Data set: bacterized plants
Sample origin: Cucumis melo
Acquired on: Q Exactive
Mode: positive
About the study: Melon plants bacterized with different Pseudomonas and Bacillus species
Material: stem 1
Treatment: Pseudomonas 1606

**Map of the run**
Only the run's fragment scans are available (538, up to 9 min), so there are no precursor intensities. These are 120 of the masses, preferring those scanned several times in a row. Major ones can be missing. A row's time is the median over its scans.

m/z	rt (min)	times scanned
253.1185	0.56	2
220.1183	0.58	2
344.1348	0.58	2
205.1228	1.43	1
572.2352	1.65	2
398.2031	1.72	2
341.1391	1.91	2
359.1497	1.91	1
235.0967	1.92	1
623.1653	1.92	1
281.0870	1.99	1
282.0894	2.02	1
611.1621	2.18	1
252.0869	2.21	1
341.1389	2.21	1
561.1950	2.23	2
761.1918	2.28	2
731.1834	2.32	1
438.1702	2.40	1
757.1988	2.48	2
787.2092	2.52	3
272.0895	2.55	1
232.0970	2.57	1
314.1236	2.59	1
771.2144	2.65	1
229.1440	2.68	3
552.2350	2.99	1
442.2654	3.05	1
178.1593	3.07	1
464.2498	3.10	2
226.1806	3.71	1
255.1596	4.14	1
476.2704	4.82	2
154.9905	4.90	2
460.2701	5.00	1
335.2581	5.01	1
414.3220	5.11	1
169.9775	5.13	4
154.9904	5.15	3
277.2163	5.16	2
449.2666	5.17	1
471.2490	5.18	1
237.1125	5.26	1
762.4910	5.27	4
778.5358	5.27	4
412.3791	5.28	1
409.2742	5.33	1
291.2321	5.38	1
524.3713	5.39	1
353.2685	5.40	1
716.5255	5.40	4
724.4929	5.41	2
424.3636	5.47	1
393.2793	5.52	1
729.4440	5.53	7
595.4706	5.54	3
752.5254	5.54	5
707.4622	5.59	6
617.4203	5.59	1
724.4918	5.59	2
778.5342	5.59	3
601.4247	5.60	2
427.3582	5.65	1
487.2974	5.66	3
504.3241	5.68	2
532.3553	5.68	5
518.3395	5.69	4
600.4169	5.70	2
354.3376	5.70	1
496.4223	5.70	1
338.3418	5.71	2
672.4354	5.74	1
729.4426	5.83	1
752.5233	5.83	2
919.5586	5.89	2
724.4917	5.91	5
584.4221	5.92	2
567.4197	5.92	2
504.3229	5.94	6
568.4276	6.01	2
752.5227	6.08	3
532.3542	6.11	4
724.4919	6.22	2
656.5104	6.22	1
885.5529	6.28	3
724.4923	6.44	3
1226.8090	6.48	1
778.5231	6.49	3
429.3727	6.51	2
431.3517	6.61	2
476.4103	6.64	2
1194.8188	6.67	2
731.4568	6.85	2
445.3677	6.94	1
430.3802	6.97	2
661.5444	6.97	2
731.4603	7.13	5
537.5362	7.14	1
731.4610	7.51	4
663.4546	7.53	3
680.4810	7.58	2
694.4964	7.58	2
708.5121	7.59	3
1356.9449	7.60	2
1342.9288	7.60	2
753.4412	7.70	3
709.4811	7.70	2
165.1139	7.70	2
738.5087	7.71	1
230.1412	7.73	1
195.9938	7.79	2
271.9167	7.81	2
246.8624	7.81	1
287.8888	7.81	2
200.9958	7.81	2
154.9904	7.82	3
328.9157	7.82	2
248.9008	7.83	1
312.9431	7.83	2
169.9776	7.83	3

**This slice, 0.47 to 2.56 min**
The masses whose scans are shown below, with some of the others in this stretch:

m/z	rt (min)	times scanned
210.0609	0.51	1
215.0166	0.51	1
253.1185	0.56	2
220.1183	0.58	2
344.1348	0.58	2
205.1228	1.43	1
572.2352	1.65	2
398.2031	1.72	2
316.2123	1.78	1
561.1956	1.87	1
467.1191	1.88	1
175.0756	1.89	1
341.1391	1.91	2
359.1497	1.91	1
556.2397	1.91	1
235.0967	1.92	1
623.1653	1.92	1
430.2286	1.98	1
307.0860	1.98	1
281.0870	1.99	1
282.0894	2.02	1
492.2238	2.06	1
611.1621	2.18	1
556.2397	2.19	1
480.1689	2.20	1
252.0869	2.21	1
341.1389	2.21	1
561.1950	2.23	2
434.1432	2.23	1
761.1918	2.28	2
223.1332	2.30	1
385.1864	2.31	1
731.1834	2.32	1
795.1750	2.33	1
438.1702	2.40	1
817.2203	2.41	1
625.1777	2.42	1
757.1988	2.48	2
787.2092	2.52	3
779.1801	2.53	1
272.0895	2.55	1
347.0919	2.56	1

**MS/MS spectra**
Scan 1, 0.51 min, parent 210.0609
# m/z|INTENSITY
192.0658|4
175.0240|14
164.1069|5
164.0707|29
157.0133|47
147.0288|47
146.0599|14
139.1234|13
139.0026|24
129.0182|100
Neutral formula C6H8O7 ([M+NH4]+); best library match Citric acid, SMILES O=C(O)CC(O)(CC(=O)O)C(=O)O.
Assigned peaks: 175.0240 C6H7O6+ loss of H2O + NH3 | 157.0133 C6H5O5+ loss of 2 H2O + NH3 | 147.0288 C5H7O5+ loss of CH5NO2 | 129.0182 C5H5O4+

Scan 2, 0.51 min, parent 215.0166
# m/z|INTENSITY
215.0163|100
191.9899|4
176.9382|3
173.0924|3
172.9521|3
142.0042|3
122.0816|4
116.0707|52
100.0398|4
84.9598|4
Elutes with scan 1, and together they fit one molecule, C6H8O7, as [M+NH4]+ there and [M+Na]+ here. Going by this scan only: Likely inorganic or metal-containing ion. A better scan would help confirm this. (p = 0.78)

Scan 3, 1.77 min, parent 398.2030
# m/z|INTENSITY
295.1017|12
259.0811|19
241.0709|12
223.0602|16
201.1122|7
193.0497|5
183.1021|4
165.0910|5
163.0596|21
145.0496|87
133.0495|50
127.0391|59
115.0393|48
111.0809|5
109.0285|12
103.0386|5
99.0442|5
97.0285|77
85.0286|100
[M+NH4]+ of C16H28O10; a weak lead is C=C(C)CCOC1OC(COC2OCC(O)C(O)C2O)C(O)C(O)C1O or something close to it. (p = 0.52). Likely class: Fatty Acyls.
Assigned peaks: 295.1017 C11H19O9+ loss of C5H13NO | 201.1122 C10H17O4+ loss of C6H15NO6 | 193.0497 C10H9O4+ | 183.1021 C10H15O3+ | 165.0910 C10H13O2+ | 163.0596 C6H11O5+ | 145.0496 C6H9O4+ | 133.0495 C5H9O4+ | 127.0391 C6H7O3+ | 115.0393 C5H7O3+ | 111.0809 C7H11O+ | 109.0285 C6H5O2+ | 103.0386 C4H7O3+ | 99.0442 C5H7O2+ | 97.0285 C5H5O2+ | 85.0286 C4H5O2+
Chance of each structure for C16H28O10 [M+NH4]+: C=C(C)CCOC1OC(COC2OCC(O)C(O)C2O)C(O)C(O)C1O 8% | C=C(C)CCOC1OC(COC2OC(CO)C(O)C2O)C(O)C(O)C1O 5% | CCC=CCOC1OC(COC2OCC(O)C(O)C2O)C(O)C(O)C1O 5% | not listed 82%

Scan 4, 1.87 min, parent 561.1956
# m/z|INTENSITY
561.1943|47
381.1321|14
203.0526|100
[M+Na]+ of C26H34O12; probably Tanegoside (Not validated), COc1cc(C2OCC(C(OC3OC(CO)C(O)C(O)C3O)c3ccc(O)c(OC)c3)C2CO)ccc1O or a near isomer. (p = 0.86).
Assigned peaks: 561.1943 precursor | 381.1321 C20H22NaO6+ loss of C6H12O6 | 203.0526 C6H12NaO6+
Chance of each structure for C26H34O12 [M+Na]+: Tanegoside (Not validated), COc1cc(C2OCC(C(OC3OC(CO)C(O)C(O)C3O)c3ccc(O)c(OC)c3)C2CO)ccc1O 18% | not listed 82%

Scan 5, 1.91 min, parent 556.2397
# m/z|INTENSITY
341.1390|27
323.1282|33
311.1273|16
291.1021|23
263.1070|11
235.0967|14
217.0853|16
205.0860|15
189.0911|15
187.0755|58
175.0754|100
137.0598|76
Elutes with scan 4, and the two masses fit one molecule, C26H34O12, as [M+Na]+ there and [M+NH4]+ here. From this scan alone: C26H34O12, [M+NH4]+, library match (level 2). SMILES COc1cc(C(O)C2COC(c3ccc(OC4OC(CO)C(O)C(O)C4O)c(OC)c3)C2CO)ccc1O The spectrum does not separate it from olivil 4-O-glucopyranoside (COc1cc(CC2(O)COC(c3ccc(OC4OC(CO)C(O)C(O)C4O)c(OC)c3)C2CO)ccc1O).
Assigned peaks: 291.1021 C19H15O3+ | 217.0853 C13H13O3+ | 205.0860 C12H13O3+ | 189.0911 C12H13O2+ | 187.0755 C12H11O2+ | 175.0754 C11H11O2+ | 137.0598 C8H9O2+

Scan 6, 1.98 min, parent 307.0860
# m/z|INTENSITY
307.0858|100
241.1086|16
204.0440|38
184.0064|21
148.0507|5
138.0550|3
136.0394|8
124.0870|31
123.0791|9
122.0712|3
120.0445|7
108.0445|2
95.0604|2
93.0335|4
[M+H]+ of C13H14N4O3S, probably Cc1cc(C)nc(NS(=O)(=O)c2ccc(NC=O)cc2)n1. (p = 0.73). Likely class: Benzene and substituted derivatives.
Assigned peaks: 307.0858 precursor | 241.1086 C13H13N4O+ loss of H2O2S | 204.0440 C6H10N3O3S+ loss of C7H5N | 184.0064 C7H6NO3S+ from *S(=O)(=O)c1ccc(NC=O)cc1 | 148.0507 C7H6N3O+ loss of C6H9NO2S | 138.0550 C7H8NO2+ loss of C6H7N3OS | 136.0394 C7H6NO2+ loss of C6H9N3OS | 124.0870 C6H10N3+ from *Nc1nc(C)cc(C)n1 | 123.0791 C6H9N3+• | 122.0712 C6H8N3+ from *Nc1nc(C)cc(C)n1 | 120.0445 C7H6NO+ from *c1ccc(NC=O)cc1 | 108.0445 C6H6NO+ loss of C7H9N3O2S | 95.0604 C5H7N2+ | 93.0335 C6H5O+
Chance of each structure for C13H14N4O3S [M+H]+: Cc1cc(C)nc(NS(=O)(=O)c2ccc(NC=O)cc2)n1 73% | not listed 27%

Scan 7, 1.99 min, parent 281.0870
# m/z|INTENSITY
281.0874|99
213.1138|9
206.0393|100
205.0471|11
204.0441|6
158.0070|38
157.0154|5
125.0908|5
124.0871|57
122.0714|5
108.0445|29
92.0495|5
By mass alone: 124.0871 C6H10N3+, 108.0445 C6H6NO+.

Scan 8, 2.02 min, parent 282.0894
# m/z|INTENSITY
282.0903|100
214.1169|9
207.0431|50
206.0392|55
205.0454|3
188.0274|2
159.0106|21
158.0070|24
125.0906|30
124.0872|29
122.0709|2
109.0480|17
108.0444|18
By mass alone: 124.0872 C6H10N3+, 108.0444 C6H6NO+.

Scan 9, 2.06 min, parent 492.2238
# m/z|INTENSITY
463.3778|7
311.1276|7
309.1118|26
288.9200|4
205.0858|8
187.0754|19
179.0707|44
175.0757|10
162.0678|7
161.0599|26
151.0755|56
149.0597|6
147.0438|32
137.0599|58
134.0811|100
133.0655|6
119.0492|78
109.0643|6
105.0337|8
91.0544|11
Ranked ion formulas (unconfirmed): C25H34NO9+ 0.77. If right, neutral C25H30O9, [M+NH4]+. If C25H34NO9+: fragment formulas: 311.1276 C19H19O4+, 205.0858 C12H13O3+, 187.0754 C12H11O2+, 179.0707 C10H11O3+, 175.0757 C11H11O2+, 161.0599 C10H9O2+, 151.0755 C9H11O2+, 149.0597 C9H9O2+, 147.0438 C9H7O2+, 137.0599 C8H9O2+, 133.0655 C9H9O+, 119.0492 C8H7O+, 109.0643 C7H9O+, 105.0337 C7H5O+, 91.0544 C7H7+.

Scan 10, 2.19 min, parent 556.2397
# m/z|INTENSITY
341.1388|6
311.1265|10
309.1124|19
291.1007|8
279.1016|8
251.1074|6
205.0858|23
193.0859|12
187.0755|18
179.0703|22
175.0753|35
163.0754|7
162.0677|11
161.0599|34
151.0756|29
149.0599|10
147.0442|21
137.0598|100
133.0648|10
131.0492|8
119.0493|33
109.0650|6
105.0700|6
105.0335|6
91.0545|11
[M+NH4]+ of C26H34O12; a weak lead is COc1cc(C(OC2OC(CO)C(O)C(O)C2O)C(CO)Oc2ccc(C=CCO)cc2OC)ccc1O or something close to it. (p = 0.53).
Assigned peaks: 291.1007 C19H15O3+ | 279.1016 C18H15O3+ | 251.1074 C17H15O2+ | 205.0858 C12H13O3+ | 193.0859 C11H13O3+ | 187.0755 C12H11O2+ | 179.0703 C10H11O3+ | 175.0753 C11H11O2+ | 163.0754 C10H11O2+ | 162.0677 C10H10O2+• | 161.0599 C10H9O2+ | 151.0756 C9H11O2+ | 149.0599 C9H9O2+ | 147.0442 C9H7O2+ | 137.0598 C8H9O2+ | 133.0648 C9H9O+ | 131.0492 C9H7O+ | 119.0493 C8H7O+ | 109.0650 C7H9O+ | 105.0700 C8H9+ | 105.0335 C7H5O+ | 91.0545 C7H7+

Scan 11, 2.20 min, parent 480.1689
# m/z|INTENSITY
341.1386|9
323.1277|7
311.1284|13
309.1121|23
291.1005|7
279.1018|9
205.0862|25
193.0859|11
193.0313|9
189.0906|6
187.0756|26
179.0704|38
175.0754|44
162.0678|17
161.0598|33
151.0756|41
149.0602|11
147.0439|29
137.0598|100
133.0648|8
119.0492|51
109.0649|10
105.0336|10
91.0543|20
Best ion formula, uncertain: C23H30NO8S+. (p = 0.79).
Assigned peaks: 341.1386 C20H21O5+ loss of C3H9NO3S | 323.1277 C20H19O4+ | 311.1284 C19H19O4+ loss of C4H11NO4S | 309.1121 C19H17O4+ | 279.1018 C18H15O3+ | 205.0862 C12H13O3+ | 193.0859 C11H13O3+ | 193.0313 C10H9O2S+ | 189.0906 C12H13O2+ | 187.0756 C12H11O2+ | 179.0704 C10H11O3+ | 175.0754 C11H11O2+ | 162.0678 C10H10O2+• | 161.0598 C10H9O2+ | 151.0756 C9H11O2+ | 149.0602 C9H9O2+ | 147.0439 C9H7O2+ | 137.0598 C8H9O2+ | 133.0648 C9H9O+ | 119.0492 C8H7O+ | 109.0649 C7H9O+ | 105.0336 C7H5O+ | 91.0543 C7H7+

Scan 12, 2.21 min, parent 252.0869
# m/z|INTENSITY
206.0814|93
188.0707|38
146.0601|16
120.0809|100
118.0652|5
[M+H]+ of C12H13NO5, probably n-carboxyacetyl-d-phenylalanine, O=C(O)CC(=O)NC(Cc1ccccc1)C(=O)O. (p = 0.75). Likely class: Carboxylic acids and derivatives.
Assigned peaks: 206.0814 C11H12NO3+ loss of CH2O2 | 188.0707 C11H10NO2+ loss of CH2O2 + H2O | 146.0601 C9H8NO+ loss of C3H6O4 | 120.0809 C8H10N+ phenylalanine immonium | 118.0652 C8H8N+ loss of C4H6O5
Chance of each structure for C12H13NO5 [M+H]+: n-carboxyacetyl-d-phenylalanine, O=C(O)CC(=O)NC(Cc1ccccc1)C(=O)O 75% | not listed 25%

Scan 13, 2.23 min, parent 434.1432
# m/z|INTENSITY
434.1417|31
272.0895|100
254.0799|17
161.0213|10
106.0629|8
Losses from the precursor: C6H10O5 to 272.0895, C6H12O6 to 254.0799. Ranked ion formulas (unconfirmed): C14H29NO12P+ 0.34; C19H25NNaO9+ 0.21.

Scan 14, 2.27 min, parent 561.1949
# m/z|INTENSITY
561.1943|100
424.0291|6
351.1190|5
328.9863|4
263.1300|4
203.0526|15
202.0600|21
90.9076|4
Appears at about the same time as scan 10, and together they fit one molecule, C26H34O12, as [M+NH4]+ there and [M+Na]+ here. [M+Na]+ of C26H34O12; a weak lead is COc1cc(C(OC2OC(CO)C(O)C(O)C2O)C(CO)Oc2ccc(C=CCO)cc2OC)ccc1O or something close to it. (p = 0.52).
Assigned peaks: 561.1943 precursor | 351.1190 C19H20NaO5+ | 203.0526 C6H12NaO6+ | 202.0600 C10H11NaO3+•
Chance of each structure for C26H34O12 [M+Na]+: COc1cc(C(OC2OC(CO)C(O)C(O)C2O)C(CO)Oc2ccc(C=CCO)cc2OC)ccc1O 8% | COc1ccc(C(OC2OC(CO)C(O)C(O)C2O)C(CO)Oc2ccc(C=CCO)cc2OC)cc1O 7% | not listed 85%

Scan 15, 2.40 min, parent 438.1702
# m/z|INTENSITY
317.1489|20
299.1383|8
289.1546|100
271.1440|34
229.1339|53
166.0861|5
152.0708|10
Ranked ion formulas (unconfirmed): C20H28N3O6S+ 0.81. If right, neutral C20H27N3O6S, [M+H]+. If C20H28N3O6S+: fragments: 317.1489 C17H21N2O4+, 299.1383 C17H19N2O3+, 289.1546 C16H21N2O3+, 271.1440 C16H19N2O2+, 229.1339 C14H17N2O+, 166.0861 C9H12NO2+, 152.0708 C8H10NO2+.

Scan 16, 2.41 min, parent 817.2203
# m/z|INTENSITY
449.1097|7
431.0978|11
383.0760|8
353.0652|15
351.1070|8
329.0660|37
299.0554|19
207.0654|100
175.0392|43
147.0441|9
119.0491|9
[M+H]+ of C38H40O20; a weak lead is 7-O-(6-sinapoylglucosyl)isoorientin, COc1cc(C=CC(=O)OCC2OC(Oc3cc4oc(-c5ccc(O)c(O)c5)cc(=O)c4c(O)c3C3OC(CO)C(O)C(O)C3O)C(O)C(O)C2O)cc(OC)c1O or something close to it. (p = 0.53).
Assigned peaks: 449.1097 C21H21O11+ | 431.0978 C21H19O10+ | 383.0760 C20H15O8+ | 353.0652 C19H13O7+ | 351.1070 C17H19O8+ | 329.0660 C17H13O7+ | 299.0554 C16H11O6+ | 207.0654 C11H11O4+ | 175.0392 C10H7O3+ | 147.0441 C9H7O2+ | 119.0491 C8H7O+
Chance of each structure for C38H40O20 [M+H]+: 7-O-(6-sinapoylglucosyl)isoorientin, COc1cc(C=CC(=O)OCC2OC(Oc3cc4oc(-c5ccc(O)c(O)c5)cc(=O)c4c(O)c3C3OC(CO)C(O)C(O)C3O)C(O)C(O)C2O)cc(OC)c1O 27% | not listed 73%

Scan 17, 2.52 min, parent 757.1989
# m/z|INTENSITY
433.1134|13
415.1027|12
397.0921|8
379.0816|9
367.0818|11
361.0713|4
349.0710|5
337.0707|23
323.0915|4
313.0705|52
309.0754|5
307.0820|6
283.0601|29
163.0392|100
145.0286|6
[M+H]+ of C36H36O18; a weak lead is O=C(C=Cc1ccc(O)c(O)c1)OCC1OC(OC2C(c3c(O)cc4oc(-c5ccc(O)cc5)cc(=O)c4c3O)OC(CO)C(O)C2O)C(O)C(O)C1O or something close to it. (p = 0.53).
Assigned peaks: 433.1134 C21H21O10+ | 415.1027 C21H19O9+ | 397.0921 C21H17O8+ | 379.0816 C21H15O7+ | 367.0818 C20H15O7+ | 361.0713 C21H13O6+ | 349.0710 C20H13O6+ | 337.0707 C19H13O6+ | 323.0915 C19H15O5+ | 313.0705 C17H13O6+ | 309.0754 C18H13O5+ | 307.0820 C15H15O7+ | 283.0601 C16H11O5+ | 163.0392 C9H7O3+ | 145.0286 C9H5O2+
Chance of each structure for C36H36O18 [M+H]+: O=C(C=Cc1ccc(O)c(O)c1)OCC1OC(OC2C(c3c(O)cc4oc(-c5ccc(O)cc5)cc(=O)c4c3O)OC(CO)C(O)C2O)C(O)C(O)C1O 23% | Isovitexin 7-O-(6'''-caffeoyl)-glucopyranoside, O=C(C=Cc1ccc(O)c(O)c1)OCC1OC(Oc2cc3oc(-c4ccc(O)cc4)cc(=O)c3c(O)c2C2OC(CO)C(O)C(O)C2O)C(O)C(O)C1O 8% | not listed 69%

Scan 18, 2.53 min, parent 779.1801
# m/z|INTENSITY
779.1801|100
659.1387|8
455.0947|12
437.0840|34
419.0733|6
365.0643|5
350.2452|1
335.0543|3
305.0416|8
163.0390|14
Comes out with scan 17, and the two masses fit one molecule, C36H36O18, as [M+H]+ there and [M+Na]+ here. From this scan alone: [M+Na]+ of C36H36O18; a weak lead is Isovitexin 7-O-(6'''-caffeoyl)-glucopyranoside, O=C(C=Cc1ccc(O)c(O)c1)OCC1OC(Oc2cc3oc(-c4ccc(O)cc4)cc(=O)c3c(O)c2C2OC(CO)C(O)C(O)C2O)C(O)C(O)C1O or something close to it. (p = 0.53).
Assigned peaks: 779.1801 precursor | 455.0947 C21H20NaO10+ | 437.0840 C21H18NaO9+ | 419.0733 C21H16NaO8+ | 305.0416 C16H10NaO5+ | 163.0390 C9H7O3+
Chance of each structure for C36H36O18 [M+Na]+: Isovitexin 7-O-(6'''-caffeoyl)-glucopyranoside, O=C(C=Cc1ccc(O)c(O)c1)OCC1OC(Oc2cc3oc(-c4ccc(O)cc4)cc(=O)c3c(O)c2C2OC(CO)C(O)C(O)C2O)C(O)C(O)C1O 13% | O=C(C=Cc1ccc(O)c(O)c1)OCC1OC(OC2C(c3c(O)cc4oc(-c5ccc(O)cc5)cc(=O)c4c3O)OC(CO)C(O)C2O)C(O)C(O)C1O 6% | not listed 81%

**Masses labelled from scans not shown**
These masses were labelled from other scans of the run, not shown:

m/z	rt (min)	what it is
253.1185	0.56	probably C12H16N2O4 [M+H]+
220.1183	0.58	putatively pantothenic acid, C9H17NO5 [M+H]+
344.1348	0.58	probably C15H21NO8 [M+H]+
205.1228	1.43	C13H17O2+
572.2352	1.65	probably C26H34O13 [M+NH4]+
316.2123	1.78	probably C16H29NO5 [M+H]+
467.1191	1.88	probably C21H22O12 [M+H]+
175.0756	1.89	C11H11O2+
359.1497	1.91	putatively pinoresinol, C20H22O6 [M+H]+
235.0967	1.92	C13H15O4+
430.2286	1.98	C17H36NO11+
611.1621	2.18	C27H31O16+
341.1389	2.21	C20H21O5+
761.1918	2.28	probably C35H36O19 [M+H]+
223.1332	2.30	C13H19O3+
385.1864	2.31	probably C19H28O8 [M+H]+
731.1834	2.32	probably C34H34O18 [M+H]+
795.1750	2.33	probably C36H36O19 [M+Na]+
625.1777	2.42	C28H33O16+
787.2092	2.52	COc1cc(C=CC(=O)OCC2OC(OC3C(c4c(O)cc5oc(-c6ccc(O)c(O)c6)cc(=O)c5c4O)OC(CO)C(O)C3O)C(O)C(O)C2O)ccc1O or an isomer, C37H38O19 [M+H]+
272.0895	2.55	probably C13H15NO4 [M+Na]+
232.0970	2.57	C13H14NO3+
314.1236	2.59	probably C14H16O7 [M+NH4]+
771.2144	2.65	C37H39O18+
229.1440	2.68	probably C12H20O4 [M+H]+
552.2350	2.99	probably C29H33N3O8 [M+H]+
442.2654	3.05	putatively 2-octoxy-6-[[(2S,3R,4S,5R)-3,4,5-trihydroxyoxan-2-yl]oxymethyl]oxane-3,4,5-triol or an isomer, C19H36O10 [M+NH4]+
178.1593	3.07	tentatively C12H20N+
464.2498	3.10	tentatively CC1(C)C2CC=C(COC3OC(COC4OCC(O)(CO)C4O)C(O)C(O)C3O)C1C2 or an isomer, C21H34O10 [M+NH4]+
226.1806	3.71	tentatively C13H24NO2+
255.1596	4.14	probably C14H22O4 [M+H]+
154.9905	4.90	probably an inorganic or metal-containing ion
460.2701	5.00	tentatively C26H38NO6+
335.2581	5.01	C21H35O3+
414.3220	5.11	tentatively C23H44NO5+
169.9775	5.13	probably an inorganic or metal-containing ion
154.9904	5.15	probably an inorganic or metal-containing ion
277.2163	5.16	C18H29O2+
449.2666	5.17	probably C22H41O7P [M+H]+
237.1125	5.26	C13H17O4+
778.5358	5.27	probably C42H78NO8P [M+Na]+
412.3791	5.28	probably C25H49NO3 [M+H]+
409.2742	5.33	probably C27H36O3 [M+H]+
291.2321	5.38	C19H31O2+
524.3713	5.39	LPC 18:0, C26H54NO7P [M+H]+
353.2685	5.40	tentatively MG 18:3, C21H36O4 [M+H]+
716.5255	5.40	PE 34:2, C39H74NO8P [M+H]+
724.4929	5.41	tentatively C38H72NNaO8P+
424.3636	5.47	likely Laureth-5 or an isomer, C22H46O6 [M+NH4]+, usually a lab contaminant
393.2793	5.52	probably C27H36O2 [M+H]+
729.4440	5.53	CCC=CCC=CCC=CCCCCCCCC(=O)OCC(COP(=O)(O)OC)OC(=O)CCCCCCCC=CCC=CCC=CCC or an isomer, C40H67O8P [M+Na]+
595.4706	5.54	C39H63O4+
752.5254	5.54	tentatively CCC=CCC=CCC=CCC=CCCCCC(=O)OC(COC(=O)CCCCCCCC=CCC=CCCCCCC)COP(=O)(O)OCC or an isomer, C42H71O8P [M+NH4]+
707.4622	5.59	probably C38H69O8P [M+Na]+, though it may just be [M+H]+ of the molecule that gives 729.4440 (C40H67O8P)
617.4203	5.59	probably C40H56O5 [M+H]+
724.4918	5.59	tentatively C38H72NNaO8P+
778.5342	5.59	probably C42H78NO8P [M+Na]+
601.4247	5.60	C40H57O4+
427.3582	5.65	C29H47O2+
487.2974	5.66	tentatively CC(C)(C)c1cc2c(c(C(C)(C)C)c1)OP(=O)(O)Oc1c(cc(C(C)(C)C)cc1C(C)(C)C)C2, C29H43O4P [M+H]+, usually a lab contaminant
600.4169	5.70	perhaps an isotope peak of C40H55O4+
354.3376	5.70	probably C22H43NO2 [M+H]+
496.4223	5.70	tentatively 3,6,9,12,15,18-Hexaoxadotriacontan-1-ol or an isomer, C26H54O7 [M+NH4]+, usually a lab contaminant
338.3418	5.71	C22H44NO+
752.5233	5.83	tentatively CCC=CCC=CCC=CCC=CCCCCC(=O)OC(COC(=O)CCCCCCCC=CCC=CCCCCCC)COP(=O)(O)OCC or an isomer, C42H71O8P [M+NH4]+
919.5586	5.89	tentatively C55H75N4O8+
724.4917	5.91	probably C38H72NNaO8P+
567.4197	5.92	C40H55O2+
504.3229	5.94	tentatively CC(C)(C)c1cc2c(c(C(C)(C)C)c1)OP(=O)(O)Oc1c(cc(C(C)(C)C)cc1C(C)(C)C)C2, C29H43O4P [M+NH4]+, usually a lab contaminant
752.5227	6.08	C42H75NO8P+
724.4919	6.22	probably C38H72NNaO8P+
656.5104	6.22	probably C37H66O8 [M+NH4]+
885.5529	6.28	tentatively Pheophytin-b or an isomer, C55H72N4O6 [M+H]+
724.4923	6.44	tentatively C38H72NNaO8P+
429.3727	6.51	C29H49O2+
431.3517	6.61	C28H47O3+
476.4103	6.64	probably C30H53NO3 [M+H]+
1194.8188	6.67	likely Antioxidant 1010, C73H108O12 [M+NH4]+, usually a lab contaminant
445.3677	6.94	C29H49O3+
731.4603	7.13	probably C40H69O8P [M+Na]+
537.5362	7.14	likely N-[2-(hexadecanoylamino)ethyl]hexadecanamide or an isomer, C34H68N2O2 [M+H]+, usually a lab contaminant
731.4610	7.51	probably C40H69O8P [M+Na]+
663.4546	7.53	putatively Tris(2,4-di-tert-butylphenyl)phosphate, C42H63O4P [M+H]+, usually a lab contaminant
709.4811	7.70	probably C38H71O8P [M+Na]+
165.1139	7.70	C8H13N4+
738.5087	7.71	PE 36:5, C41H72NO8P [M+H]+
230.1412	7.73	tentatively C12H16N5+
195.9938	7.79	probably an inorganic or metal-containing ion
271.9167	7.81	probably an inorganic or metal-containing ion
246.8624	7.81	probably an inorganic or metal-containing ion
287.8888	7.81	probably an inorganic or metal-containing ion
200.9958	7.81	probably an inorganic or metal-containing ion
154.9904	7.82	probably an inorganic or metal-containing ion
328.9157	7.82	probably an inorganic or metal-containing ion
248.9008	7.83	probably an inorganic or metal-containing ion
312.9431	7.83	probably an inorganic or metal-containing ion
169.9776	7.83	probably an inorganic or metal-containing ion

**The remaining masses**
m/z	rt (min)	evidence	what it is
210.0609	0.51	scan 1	putatively Citric acid, C6H8O7 [M+NH4]+
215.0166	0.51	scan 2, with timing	probably [M+Na]+ of the molecule that gives 210.0609 (putatively Citric acid)
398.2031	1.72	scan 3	tentatively C=C(C)CCOC1OC(COC2OCC(O)C(O)C2O)C(O)C(O)C1O or an isomer, C16H28O10 [M+NH4]+
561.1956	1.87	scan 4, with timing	likely Tanegoside (Not validated) or an isomer, C26H34O12 [M+Na]+, though it may just be [M+Na]+ of the molecule that gives 556.2397 (C26H34O12)
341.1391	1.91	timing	probably [M+H-H2O]+ of the molecule that gives 359.1497 (putatively pinoresinol)
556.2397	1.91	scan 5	putatively COc1cc(C(O)C2COC(c3ccc(OC4OC(CO)C(O)C(O)C4O)c(OC)c3)C2CO)ccc1O or an isomer, C26H34O12 [M+NH4]+
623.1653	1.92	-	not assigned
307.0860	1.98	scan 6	likely Cc1cc(C)nc(NS(=O)(=O)c2ccc(NC=O)cc2)n1, C13H14N4O3S [M+H]+
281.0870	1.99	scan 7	not assigned
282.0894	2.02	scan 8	not assigned
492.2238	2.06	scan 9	not assigned
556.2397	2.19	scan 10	tentatively COc1cc(C(OC2OC(CO)C(O)C(O)C2O)C(CO)Oc2ccc(C=CCO)cc2OC)ccc1O or an isomer, C26H34O12 [M+NH4]+
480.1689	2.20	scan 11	tentatively C23H30NO8S+
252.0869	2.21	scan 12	likely n-carboxyacetyl-d-phenylalanine, C12H13NO5 [M+H]+
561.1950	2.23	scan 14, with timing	probably [M+Na]+ of the molecule that gives 556.2397 (C26H34O12)
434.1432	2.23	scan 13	not assigned
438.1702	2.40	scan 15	not assigned
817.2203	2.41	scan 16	tentatively 7-O-(6-sinapoylglucosyl)isoorientin or an isomer, C38H40O20 [M+H]+
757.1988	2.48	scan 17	tentatively O=C(C=Cc1ccc(O)c(O)c1)OCC1OC(OC2C(c3c(O)cc4oc(-c5ccc(O)cc5)cc(=O)c4c3O)OC(CO)C(O)C2O)C(O)C(O)C1O or an isomer, C36H36O18 [M+H]+
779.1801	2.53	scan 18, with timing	tentatively Isovitexin 7-O-(6'''-caffeoyl)-glucopyranoside or an isomer, C36H36O18 [M+Na]+, though it may just be [M+Na]+ of the molecule that gives 757.1988 (C36H36O18)
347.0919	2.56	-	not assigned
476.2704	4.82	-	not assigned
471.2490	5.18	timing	probably [M+Na]+ of the molecule that gives 449.2666 (C22H41O7P)
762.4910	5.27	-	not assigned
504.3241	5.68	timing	probably [M+NH4]+ of the molecule that gives 487.2974 (C29H43O4P), usually a lab contaminant
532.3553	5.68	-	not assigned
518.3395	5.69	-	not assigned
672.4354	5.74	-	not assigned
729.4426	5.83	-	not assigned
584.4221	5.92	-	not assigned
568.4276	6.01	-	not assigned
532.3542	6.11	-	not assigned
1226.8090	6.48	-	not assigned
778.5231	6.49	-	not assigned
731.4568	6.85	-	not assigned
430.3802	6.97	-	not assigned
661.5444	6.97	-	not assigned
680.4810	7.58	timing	probably [M+NH4]+ of the molecule that gives 663.4546 (putatively Tris(2,4-di-tert-butylphenyl)phosphate), usually a lab contaminant
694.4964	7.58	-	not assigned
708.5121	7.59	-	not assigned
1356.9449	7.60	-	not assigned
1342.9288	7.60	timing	probably [2M+NH4]+ of the molecule that gives 663.4546 (putatively Tris(2,4-di-tert-butylphenyl)phosphate), usually a lab contaminant
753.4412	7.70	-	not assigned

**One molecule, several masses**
- At 0.51 min, 2 masses probably come from one molecule, putatively Citric acid (C6H8O7): 210.0609 [M+NH4]+ and 215.0166 [M+Na]+.
- At 1.91 min, 2 masses probably come from one molecule, putatively pinoresinol (C20H22O6): 359.1497 [M+H]+ and 341.1391 [M+H-H2O]+.
- At 2.19 min, 2 masses probably come from one molecule, tentatively COc1cc(C(OC2OC(CO)C(O)C(O)C2O)C(CO)Oc2ccc(C=CCO)cc2OC)ccc1O or an isomer (C26H34O12): 556.2397 [M+NH4]+ and 561.1950 [M+Na]+.
- At 5.17 min, 2 masses probably come from one molecule, C22H41O7P: 449.2666 [M+H]+ and 471.2490 [M+Na]+.
- At 5.66 min, 2 masses probably come from one molecule, tentatively CC(C)(C)c1cc2c(c(C(C)(C)C)c1)OP(=O)(O)Oc1c(cc(C(C)(C)C)cc1C(C)(C)C)C2 (C29H43O4P), usually a lab contaminant: 487.2974 [M+H]+ and 504.3241 [M+NH4]+.
- At 7.53 min, 3 masses probably come from one molecule, putatively Tris(2,4-di-tert-butylphenyl)phosphate (C42H63O4P), usually a lab contaminant: 663.4546 [M+H]+, 680.4810 [M+NH4]+ and 1342.9288 [2M+NH4]+.